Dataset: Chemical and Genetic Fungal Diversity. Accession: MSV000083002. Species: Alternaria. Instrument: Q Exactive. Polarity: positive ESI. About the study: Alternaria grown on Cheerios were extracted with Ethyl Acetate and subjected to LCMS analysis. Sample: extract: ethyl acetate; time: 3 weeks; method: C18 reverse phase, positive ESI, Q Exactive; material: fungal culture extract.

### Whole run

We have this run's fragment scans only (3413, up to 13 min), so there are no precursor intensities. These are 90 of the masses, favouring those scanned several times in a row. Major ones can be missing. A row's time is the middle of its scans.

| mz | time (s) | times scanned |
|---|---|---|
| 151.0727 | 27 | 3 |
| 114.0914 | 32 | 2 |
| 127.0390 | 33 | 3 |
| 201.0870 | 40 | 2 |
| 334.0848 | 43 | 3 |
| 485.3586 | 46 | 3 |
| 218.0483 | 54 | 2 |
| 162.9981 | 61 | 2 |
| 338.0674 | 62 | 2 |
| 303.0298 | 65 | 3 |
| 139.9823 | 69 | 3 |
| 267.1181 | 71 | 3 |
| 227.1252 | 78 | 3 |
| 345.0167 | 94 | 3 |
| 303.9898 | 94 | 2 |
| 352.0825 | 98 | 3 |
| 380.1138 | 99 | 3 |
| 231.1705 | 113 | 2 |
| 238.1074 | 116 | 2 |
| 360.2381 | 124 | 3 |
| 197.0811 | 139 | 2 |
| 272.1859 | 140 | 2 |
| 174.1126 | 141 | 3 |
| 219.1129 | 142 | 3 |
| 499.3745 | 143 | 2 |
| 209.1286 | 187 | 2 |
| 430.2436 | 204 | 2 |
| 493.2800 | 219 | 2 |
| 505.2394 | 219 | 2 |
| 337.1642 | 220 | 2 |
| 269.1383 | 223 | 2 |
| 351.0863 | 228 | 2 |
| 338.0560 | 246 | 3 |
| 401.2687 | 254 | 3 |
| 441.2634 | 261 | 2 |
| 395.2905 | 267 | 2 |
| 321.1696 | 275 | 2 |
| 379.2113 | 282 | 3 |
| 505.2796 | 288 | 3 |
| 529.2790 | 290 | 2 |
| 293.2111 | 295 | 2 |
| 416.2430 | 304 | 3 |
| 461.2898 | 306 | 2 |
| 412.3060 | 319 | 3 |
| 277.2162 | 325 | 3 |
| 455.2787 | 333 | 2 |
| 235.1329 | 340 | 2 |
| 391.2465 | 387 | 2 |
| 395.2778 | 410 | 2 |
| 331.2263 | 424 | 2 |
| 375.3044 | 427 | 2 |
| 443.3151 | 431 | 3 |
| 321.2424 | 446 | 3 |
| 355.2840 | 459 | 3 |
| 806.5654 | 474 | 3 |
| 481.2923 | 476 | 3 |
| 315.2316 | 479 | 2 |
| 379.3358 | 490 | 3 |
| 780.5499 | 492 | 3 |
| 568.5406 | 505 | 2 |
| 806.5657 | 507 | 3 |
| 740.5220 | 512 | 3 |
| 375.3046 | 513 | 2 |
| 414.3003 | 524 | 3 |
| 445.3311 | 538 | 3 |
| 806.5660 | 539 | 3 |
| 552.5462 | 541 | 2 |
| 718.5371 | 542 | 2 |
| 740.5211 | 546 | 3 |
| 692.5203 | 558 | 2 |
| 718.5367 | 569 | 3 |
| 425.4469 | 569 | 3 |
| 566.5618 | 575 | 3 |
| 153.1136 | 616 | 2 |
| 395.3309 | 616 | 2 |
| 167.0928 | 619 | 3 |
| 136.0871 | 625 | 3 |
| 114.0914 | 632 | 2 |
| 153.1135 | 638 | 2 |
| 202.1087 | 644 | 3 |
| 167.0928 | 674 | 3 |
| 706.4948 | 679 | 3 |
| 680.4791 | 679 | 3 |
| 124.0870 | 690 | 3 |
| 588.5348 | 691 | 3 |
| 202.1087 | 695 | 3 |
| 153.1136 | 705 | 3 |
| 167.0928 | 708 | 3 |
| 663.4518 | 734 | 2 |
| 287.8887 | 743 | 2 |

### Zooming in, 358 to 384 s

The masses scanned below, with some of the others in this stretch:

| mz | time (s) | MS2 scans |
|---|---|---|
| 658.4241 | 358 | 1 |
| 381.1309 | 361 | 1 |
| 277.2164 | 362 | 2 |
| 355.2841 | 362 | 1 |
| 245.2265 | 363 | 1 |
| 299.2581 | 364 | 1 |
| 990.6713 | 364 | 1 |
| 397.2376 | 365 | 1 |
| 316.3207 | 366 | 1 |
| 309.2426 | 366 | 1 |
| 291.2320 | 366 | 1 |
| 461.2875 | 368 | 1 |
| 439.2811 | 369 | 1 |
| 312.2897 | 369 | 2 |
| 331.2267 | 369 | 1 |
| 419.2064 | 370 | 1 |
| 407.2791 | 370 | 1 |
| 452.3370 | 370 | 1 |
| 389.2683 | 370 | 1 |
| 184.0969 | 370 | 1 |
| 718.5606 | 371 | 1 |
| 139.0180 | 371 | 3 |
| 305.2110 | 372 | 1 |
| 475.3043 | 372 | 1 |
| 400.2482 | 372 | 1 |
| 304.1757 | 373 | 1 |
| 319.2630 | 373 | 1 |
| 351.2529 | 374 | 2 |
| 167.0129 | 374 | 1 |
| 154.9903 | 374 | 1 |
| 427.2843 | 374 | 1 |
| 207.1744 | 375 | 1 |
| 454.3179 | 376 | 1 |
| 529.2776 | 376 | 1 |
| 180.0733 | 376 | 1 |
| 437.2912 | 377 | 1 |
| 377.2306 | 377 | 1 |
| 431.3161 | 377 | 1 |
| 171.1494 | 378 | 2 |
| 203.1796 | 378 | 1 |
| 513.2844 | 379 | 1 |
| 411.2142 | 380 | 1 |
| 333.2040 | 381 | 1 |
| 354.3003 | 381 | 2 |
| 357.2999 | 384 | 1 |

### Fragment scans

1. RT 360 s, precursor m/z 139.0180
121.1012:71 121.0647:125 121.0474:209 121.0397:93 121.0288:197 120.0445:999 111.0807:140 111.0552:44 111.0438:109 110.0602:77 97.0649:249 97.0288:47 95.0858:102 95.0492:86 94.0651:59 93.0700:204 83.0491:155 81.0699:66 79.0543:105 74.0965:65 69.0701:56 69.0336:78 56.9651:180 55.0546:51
Small ions: 55.0546 C4H7+. No confident formula. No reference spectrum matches.

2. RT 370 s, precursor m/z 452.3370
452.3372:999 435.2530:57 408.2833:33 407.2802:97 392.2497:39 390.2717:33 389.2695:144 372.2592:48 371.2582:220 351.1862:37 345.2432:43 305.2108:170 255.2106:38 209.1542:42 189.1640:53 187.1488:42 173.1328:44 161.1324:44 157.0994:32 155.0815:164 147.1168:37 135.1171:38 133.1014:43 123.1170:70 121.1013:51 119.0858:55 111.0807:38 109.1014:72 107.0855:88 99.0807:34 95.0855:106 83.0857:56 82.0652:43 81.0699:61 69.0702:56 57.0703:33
Best ion formula, uncertain: C26H46NO5+.
Peaks: 452.3372 precursor | 407.2802 C24H39O5+ (C2H7N lost) | 389.2695 C24H37O4+ | 371.2582 C24H35O3+ | 305.2108 C19H29O3+ (C7H17NO2 lost) | 209.1542 C13H21O2+ | 189.1640 C14H21+ | 187.1488 C14H19+ | 173.1328 C13H17+ | 161.1324 C12H17+ | 147.1168 C11H15+ | 135.1171 C10H15+ | 119.0858 C9H11+ | 111.0807 C7H11O+ | 109.1014 C8H13+ | 107.0855 C8H11+ | 99.0807 C6H11O+ | 95.0855 C7H11+ | 83.0857 C6H11+ | 82.0652 C5H8N+ | 81.0699 C6H9+ | 69.0702 C5H9+ | 57.0703 C4H9+

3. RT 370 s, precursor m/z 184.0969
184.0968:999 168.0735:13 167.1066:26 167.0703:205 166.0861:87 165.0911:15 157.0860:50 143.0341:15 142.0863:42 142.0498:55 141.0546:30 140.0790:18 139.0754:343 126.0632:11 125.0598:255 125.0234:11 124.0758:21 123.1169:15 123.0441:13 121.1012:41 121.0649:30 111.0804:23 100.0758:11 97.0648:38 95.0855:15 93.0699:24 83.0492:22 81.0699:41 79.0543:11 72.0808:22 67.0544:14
Ion C9H14NO3+, likely [M+H]+ of C9H13NO3; structure open.
Chance of each structure for C9H13NO3 [M+H]+: 3-Aipta, CC(=O)C1=C(O)C(C(C)C)NC1=O: 0.15 | none of these: 0.85
Peaks: 184.0968 precursor | 167.0703 C9H11O3+ (NH3 lost) | 166.0861 C9H12NO2+ (H2O lost) | 157.0860 C8H13O3+ (HCN lost) | 142.0863 C7H12NO2+ (C2H2O lost) | 142.0498 C6H8NO3+ (C3H6 lost) | 141.0546 C7H9O3+ (C2H5N lost) | 139.0754 C8H11O2+ (CH3NO lost) | 125.0598 C7H9O2+ (C2H5NO lost) | 124.0758 C7H10NO+ (C2H4O2 lost) | 121.0649 C8H9O+ (CH5NO2 lost) | 111.0804 C7H11O+ (C2H3NO2 lost) | 97.0648 C6H9O+ (C3H5NO2 lost) | 95.0855 C7H11+ (C2H3NO3 lost) | 93.0699 C7H9+ (C2H5NO3 lost) | 83.0492 C5H7O+ (C4H7NO2 lost) | 81.0699 C6H9+ (C3H5NO3 lost) | 72.0808 C4H10N+ (C5H4O3 lost) | 67.0544 C5H7+ (C4H7NO3 lost)

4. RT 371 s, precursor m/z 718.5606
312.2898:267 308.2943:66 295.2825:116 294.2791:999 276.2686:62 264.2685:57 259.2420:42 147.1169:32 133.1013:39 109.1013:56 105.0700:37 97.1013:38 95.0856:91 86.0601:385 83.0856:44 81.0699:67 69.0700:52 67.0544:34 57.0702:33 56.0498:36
Candidate ion formulas, none certain: C43H76NO7+, score 0.82. The first would be C43H75NO7 as [M+H]+. If C43H76NO7+: peaks explained: 312.2898 C19H38NO2+, 308.2943 C20H38NO+, 294.2791 C19H36NO+, 276.2686 C19H34N+, 264.2685 C18H34N+, 259.2420 C19H31+, 109.1013 C8H13+, 95.0856 C7H11+, 86.0601 C4H8NO+, 83.0856 C6H11+, 81.0699 C6H9+, 69.0700 C5H9+. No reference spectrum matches.

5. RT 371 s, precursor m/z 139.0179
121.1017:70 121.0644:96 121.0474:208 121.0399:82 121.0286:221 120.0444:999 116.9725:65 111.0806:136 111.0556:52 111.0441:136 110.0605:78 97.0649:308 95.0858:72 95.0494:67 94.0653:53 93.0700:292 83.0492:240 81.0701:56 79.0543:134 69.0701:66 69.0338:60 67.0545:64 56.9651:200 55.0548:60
Reads as calcium adduct ion (CaC4H7N2O+). A better scan would help confirm this.

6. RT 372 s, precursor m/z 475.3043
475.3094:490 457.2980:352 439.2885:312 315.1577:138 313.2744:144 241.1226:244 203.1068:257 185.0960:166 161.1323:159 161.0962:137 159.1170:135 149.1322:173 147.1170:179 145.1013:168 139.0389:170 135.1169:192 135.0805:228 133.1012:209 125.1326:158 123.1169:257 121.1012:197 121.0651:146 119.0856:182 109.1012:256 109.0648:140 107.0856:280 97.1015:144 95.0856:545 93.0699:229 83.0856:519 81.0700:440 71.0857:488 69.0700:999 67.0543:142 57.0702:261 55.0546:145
Best ion formula, uncertain: C28H43O6+. A better scan would help confirm this.
Peaks: 475.3094 precursor | 313.2744 C19H37O3+ (C9H6O3 lost) | 241.1226 C16H17O2+ | 203.1068 C13H15O2+ | 185.0960 C13H13O+ | 161.1323 C12H17+ | 161.0962 C11H13O+ | 159.1170 C12H15+ | 149.1322 C11H17+ | 147.1170 C11H15+ | 145.1013 C11H13+ | 139.0389 C7H7O3+ | 135.1169 C10H15+ | 135.0805 C9H11O+ | 125.1326 C9H17+ | 121.0651 C8H9O+ | 119.0856 C9H11+ | 109.1012 C8H13+ | 109.0648 C7H9O+ | 107.0856 C8H11+ | 97.1015 C7H13+ | 95.0856 C7H11+ | 93.0699 C7H9+ | 83.0856 C6H11+ | 81.0700 C6H9+ | 71.0857 C5H11+ | 69.0700 C5H9+ | 67.0543 C5H7+ | 57.0702 C4H9+ | 55.0546 C4H7+

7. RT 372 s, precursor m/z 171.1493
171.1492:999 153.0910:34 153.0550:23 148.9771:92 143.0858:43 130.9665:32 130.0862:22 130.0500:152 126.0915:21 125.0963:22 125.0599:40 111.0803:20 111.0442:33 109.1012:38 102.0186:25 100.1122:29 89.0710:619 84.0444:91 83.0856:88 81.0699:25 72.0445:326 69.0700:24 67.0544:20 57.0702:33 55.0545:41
Ion C9H19N2O+, likely [M+H]+ of C9H18N2O; structure open.
Chance of each structure for C9H18N2O [M+H]+: 3-Cyclohexyl-1,1-dimethylurea, CN(C)C(=O)NC1CCCCC1: 0.14 | none of these: 0.86
Peaks: 171.1492 precursor | 109.1012 C8H13+ (CH6N2O lost) | 100.1122 C6H14N+ (C3H5NO lost) | 89.0710 C3H9N2O+ (C6H10 lost) | 84.0444 C4H6NO+ (C5H13N lost) | 83.0856 C6H11+ (C3H8N2O lost) | 81.0699 C6H9+ (C3H10N2O lost) | 72.0445 C3H6NO+ (C6H13N lost) | 57.0702 C4H9+ (C5H10N2O lost) | 55.0545 C4H7+ (C5H12N2O lost)

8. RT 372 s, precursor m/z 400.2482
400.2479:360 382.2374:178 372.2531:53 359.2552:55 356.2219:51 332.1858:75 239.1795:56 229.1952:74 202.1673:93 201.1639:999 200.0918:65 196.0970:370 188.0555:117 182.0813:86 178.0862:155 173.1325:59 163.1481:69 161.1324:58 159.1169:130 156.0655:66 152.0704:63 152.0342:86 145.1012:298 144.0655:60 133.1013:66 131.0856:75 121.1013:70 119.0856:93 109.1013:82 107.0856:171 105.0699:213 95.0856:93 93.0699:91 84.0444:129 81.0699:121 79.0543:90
C24H33NO4, seen as [M+H]+. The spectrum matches Altersetin, CC=CC=CC1C=CC2CC(C)CCC2C1(C)C(O)=C1C(=O)C(C(C)O)N=C1O (MSI level 2). The isomer CC=CC=CC1C=CC2CC(C)CCC2C1(C)C(=O)c1c(O)[nH]c(C(C)O)c1O fits about as well.
Peaks: 400.2479 precursor | 382.2374 C24H32NO3+ (H2O lost) | 332.1858 C19H26NO4+ (C5H8 lost) | 201.1639 C15H21+ (C9H13NO4 lost) | 196.0970 C10H14NO3+ | 182.0813 C9H12NO3+ | 178.0862 C10H12NO2+ | 173.1325 C13H17+ | 163.1481 C12H19+ | 161.1324 C12H17+ | 159.1169 C12H15+ | 156.0655 C7H10NO3+ | 152.0704 C8H10NO2+ | 152.0342 C7H6NO3+ | 145.1012 C11H13+ | 131.0856 C10H11+ | 119.0856 C9H11+ | 109.1013 C8H13+ | 107.0856 C8H11+ | 105.0699 C8H9+ | 95.0856 C7H11+ | 93.0699 C7H9+ | 84.0444 C4H6NO+ | 81.0699 C6H9+ | 79.0543 C6H7+

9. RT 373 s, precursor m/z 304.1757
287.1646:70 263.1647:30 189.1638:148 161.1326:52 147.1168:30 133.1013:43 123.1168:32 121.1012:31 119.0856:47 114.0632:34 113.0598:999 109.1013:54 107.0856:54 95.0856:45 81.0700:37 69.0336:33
Ion C14H26NO6+, likely [M+NH4]+ of C14H22O6; structure open.
Chance of each structure for C14H22O6 [M+NH4]+: C=C(C)C(=O)OCCOCCOCCOC(=O)C(=C)C: 0.59 | none of these: 0.41
Peaks: 161.1326 C12H17+ | 119.0856 C9H11+ | 113.0598 C6H9O2+ (C8H17NO4 lost) | 109.1013 C8H13+ (C6H13NO6 lost) | 107.0856 C8H11+ (C6H15NO6 lost) | 95.0856 C7H11+

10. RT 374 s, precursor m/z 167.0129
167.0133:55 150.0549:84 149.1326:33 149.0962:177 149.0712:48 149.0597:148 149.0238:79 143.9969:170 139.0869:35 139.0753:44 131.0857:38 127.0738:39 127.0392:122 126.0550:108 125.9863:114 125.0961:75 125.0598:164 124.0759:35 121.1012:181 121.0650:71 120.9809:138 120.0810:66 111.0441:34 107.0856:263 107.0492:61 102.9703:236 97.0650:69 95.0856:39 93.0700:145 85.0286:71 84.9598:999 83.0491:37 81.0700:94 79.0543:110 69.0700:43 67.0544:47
Reads as calcium adduct ion (CaC5H7N2O2+). A better scan would help confirm this.

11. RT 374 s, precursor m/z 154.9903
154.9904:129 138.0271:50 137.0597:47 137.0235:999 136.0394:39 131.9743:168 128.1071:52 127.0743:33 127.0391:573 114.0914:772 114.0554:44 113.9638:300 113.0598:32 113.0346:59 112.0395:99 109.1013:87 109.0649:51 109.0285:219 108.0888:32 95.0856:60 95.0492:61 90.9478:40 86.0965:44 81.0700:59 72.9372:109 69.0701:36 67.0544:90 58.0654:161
Reads as iron adduct ion (FeC4H7N2O+). A better scan would help confirm this.

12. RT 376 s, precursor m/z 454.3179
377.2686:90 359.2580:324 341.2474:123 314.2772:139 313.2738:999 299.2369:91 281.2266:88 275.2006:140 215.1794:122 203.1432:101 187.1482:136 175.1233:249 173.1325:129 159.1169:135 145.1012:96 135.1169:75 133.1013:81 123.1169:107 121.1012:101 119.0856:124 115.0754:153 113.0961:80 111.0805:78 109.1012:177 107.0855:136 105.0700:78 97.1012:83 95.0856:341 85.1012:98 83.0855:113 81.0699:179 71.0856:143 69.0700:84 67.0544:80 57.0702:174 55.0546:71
Small ions: 173.1325 C13H17+, 159.1169 C12H15+, 145.1012 C11H13+, 135.1169 C10H15+, 119.0856 C9H11+, 115.0754 C6H11O2+, 113.0961 C7H13O+, 111.0805 C7H11O+, 109.1012 C8H13+, 107.0855 C8H11+, 105.0700 C8H9+, 97.1012 C7H13+, 95.0856 C7H11+, 85.1012 C6H13+, 83.0855 C6H11+, 81.0699 C6H9+, 71.0856 C5H11+, 69.0700 C5H9+, 67.0544 C5H7+, 57.0702 C4H9+, 55.0546 C4H7+. No confident formula. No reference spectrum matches.

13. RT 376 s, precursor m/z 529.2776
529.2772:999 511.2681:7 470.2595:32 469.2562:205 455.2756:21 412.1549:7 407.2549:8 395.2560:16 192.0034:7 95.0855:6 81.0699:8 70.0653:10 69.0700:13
Ion C28H42NaO8+, likely [M+Na]+ of C28H42O8; structure open.
Peaks: 529.2772 precursor | 469.2562 C26H38NaO6+ (C2H4O2 lost) | 455.2756 C26H40NaO5+ (C2H2O3 lost) | 395.2560 C24H36NaO3+ (C4H6O5 lost) | 69.0700 C5H9+

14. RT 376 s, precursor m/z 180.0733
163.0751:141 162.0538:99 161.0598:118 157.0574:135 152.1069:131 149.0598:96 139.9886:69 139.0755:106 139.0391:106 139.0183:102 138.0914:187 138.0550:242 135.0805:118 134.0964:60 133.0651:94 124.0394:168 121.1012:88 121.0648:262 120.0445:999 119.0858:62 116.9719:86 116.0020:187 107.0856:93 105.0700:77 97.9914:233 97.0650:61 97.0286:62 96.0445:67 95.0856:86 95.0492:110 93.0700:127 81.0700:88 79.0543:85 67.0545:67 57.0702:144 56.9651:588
Small ions: 134.0964 C9H12N+, 119.0858 C9H11+, 107.0856 C8H11+, 105.0700 C8H9+, 97.0286 C5H5O2+, 96.0445 C5H6NO+, 57.0702 C4H9+. No confident formula. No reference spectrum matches.

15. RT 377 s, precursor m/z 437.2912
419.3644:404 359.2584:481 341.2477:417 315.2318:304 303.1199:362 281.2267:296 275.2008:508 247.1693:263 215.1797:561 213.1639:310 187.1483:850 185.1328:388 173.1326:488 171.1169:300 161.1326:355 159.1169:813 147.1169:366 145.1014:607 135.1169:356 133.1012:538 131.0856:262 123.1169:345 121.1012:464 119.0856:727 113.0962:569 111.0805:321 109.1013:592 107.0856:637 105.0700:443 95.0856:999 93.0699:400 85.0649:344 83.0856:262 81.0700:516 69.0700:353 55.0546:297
Small ions: 173.1326 C13H17+, 171.1169 C13H15+, 161.1326 C12H17+, 159.1169 C12H15+, 147.1169 C11H15+, 145.1014 C11H13+, 135.1169 C10H15+, 131.0856 C10H11+, 119.0856 C9H11+, 113.0962 C7H13O+, 111.0805 C7H11O+, 109.1013 C8H13+, 107.0856 C8H11+, 105.0700 C8H9+, 95.0856 C7H11+, 93.0699 C7H9+, 85.0649 C5H9O+, 83.0856 C6H11+, 81.0700 C6H9+, 69.0700 C5H9+, 55.0546 C4H7+. Candidate ion formulas, none certain: C26H37N4O2+, score 0.38; C25H41O6+, score 0.14. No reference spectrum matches.

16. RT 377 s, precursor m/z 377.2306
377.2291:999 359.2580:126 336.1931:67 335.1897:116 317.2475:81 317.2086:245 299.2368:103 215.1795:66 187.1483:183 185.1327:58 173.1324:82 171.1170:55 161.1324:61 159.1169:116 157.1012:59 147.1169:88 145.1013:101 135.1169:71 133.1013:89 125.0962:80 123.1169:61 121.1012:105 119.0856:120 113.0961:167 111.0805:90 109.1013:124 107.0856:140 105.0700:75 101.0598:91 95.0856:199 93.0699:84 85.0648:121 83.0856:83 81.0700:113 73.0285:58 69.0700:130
Precursor loses C2H4O2 to 317.2086. Small ions: 173.1324 C13H17+, 171.1170 C13H15+, 161.1324 C12H17+, 159.1169 C12H15+, 157.1012 C12H13+, 147.1169 C11H15+, 145.1013 C11H13+, 135.1169 C10H15+, 125.0962 C8H13O+, 119.0856 C9H11+, 113.0961 C7H13O+, 111.0805 C7H11O+, 109.1013 C8H13+, 107.0856 C8H11+, 105.0700 C8H9+, 101.0598 C5H9O2+, 95.0856 C7H11+, 93.0699 C7H9+, 85.0648 C5H9O+, 83.0856 C6H11+, 81.0700 C6H9+, 73.0285 C3H5O2+, 69.0700 C5H9+. No confident formula. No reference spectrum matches.

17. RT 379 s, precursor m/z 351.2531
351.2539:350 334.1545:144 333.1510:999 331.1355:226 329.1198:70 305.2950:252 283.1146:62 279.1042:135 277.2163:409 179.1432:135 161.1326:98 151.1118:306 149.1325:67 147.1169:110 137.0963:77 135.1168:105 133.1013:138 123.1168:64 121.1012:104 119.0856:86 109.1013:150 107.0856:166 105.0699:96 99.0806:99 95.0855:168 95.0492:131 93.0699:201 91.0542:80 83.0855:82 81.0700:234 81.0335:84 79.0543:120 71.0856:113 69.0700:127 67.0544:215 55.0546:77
Ion C21H35O4+, likely [M+H]+ of C21H34O4; structure open.
Peaks: 351.2539 precursor | 277.2163 C18H29O2+ (C3H6O2 lost) | 179.1432 C12H19O+ (C9H16O3 lost) | 161.1326 C12H17+ (C9H18O4 lost) | 151.1118 C10H15O+ | 149.1325 C11H17+ | 147.1169 C11H15+ | 137.0963 C9H13O+ | 135.1168 C10H15+ | 119.0856 C9H11+ | 109.1013 C8H13+ | 107.0856 C8H11+ | 105.0699 C8H9+ | 99.0806 C6H11O+ | 95.0855 C7H11+ | 95.0492 C6H7O+ | 93.0699 C7H9+ | 91.0542 C7H7+ | 83.0855 C6H11+ | 81.0700 C6H9+ | 81.0335 C5H5O+ | 79.0543 C6H7+ | 71.0856 C5H11+ | 69.0700 C5H9+ | 67.0544 C5H7+ | 55.0546 C4H7+

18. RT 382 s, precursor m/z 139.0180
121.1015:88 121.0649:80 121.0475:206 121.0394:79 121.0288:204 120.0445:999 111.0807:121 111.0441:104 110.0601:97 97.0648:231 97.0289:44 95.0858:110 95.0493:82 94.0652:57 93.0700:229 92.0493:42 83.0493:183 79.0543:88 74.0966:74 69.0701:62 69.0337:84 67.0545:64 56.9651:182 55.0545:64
Reads as calcium adduct ion (CaC4H7N2O+). A better scan would help confirm this.

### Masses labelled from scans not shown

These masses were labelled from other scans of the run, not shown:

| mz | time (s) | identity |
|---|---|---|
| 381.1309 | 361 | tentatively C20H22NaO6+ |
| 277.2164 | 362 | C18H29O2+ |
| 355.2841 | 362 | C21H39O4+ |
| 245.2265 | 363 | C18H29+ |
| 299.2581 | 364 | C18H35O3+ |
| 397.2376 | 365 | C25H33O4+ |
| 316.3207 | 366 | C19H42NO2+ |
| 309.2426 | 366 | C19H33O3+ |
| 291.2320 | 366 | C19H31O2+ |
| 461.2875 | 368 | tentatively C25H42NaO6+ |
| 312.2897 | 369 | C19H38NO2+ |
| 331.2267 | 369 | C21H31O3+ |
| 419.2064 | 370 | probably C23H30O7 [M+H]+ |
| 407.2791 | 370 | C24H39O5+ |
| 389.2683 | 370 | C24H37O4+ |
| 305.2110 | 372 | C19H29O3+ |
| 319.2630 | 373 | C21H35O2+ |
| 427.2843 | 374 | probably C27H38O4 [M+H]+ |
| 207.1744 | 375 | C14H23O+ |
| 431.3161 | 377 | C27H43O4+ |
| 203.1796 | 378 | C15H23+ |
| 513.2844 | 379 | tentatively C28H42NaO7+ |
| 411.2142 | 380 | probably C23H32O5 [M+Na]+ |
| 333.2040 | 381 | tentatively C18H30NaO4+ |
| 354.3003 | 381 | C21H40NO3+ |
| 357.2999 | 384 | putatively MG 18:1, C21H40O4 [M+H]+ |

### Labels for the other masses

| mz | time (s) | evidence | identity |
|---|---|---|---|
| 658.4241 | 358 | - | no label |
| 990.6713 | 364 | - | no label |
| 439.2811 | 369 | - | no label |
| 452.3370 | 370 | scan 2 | tentatively C26H46NO5+ |
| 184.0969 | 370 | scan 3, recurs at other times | probably C9H13NO3 [M+H]+ (perhaps background, or a peak's tail) |
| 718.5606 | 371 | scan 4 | no label |
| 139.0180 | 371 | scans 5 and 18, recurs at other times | probably a calcium adduct ion (perhaps background, or a peak's tail) |
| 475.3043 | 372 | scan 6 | tentatively C28H43O6+ |
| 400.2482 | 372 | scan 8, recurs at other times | putatively Altersetin or an isomer, C24H33NO4 [M+H]+ (perhaps background, or a peak's tail) |
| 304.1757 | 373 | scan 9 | probably C14H22O6 [M+NH4]+ |
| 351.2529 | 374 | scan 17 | probably C21H34O4 [M+H]+ |
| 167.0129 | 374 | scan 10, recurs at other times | probably a calcium adduct ion (perhaps background, or a peak's tail) |
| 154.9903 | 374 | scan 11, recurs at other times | probably an iron adduct ion (perhaps background, or a peak's tail) |
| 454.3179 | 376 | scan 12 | no label |
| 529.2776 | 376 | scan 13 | probably C28H42O8 [M+Na]+ |
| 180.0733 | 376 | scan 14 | no label |
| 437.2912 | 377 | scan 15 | no label |
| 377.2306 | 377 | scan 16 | no label |
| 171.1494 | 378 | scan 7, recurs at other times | probably C9H18N2O [M+H]+ (perhaps background, or a peak's tail) |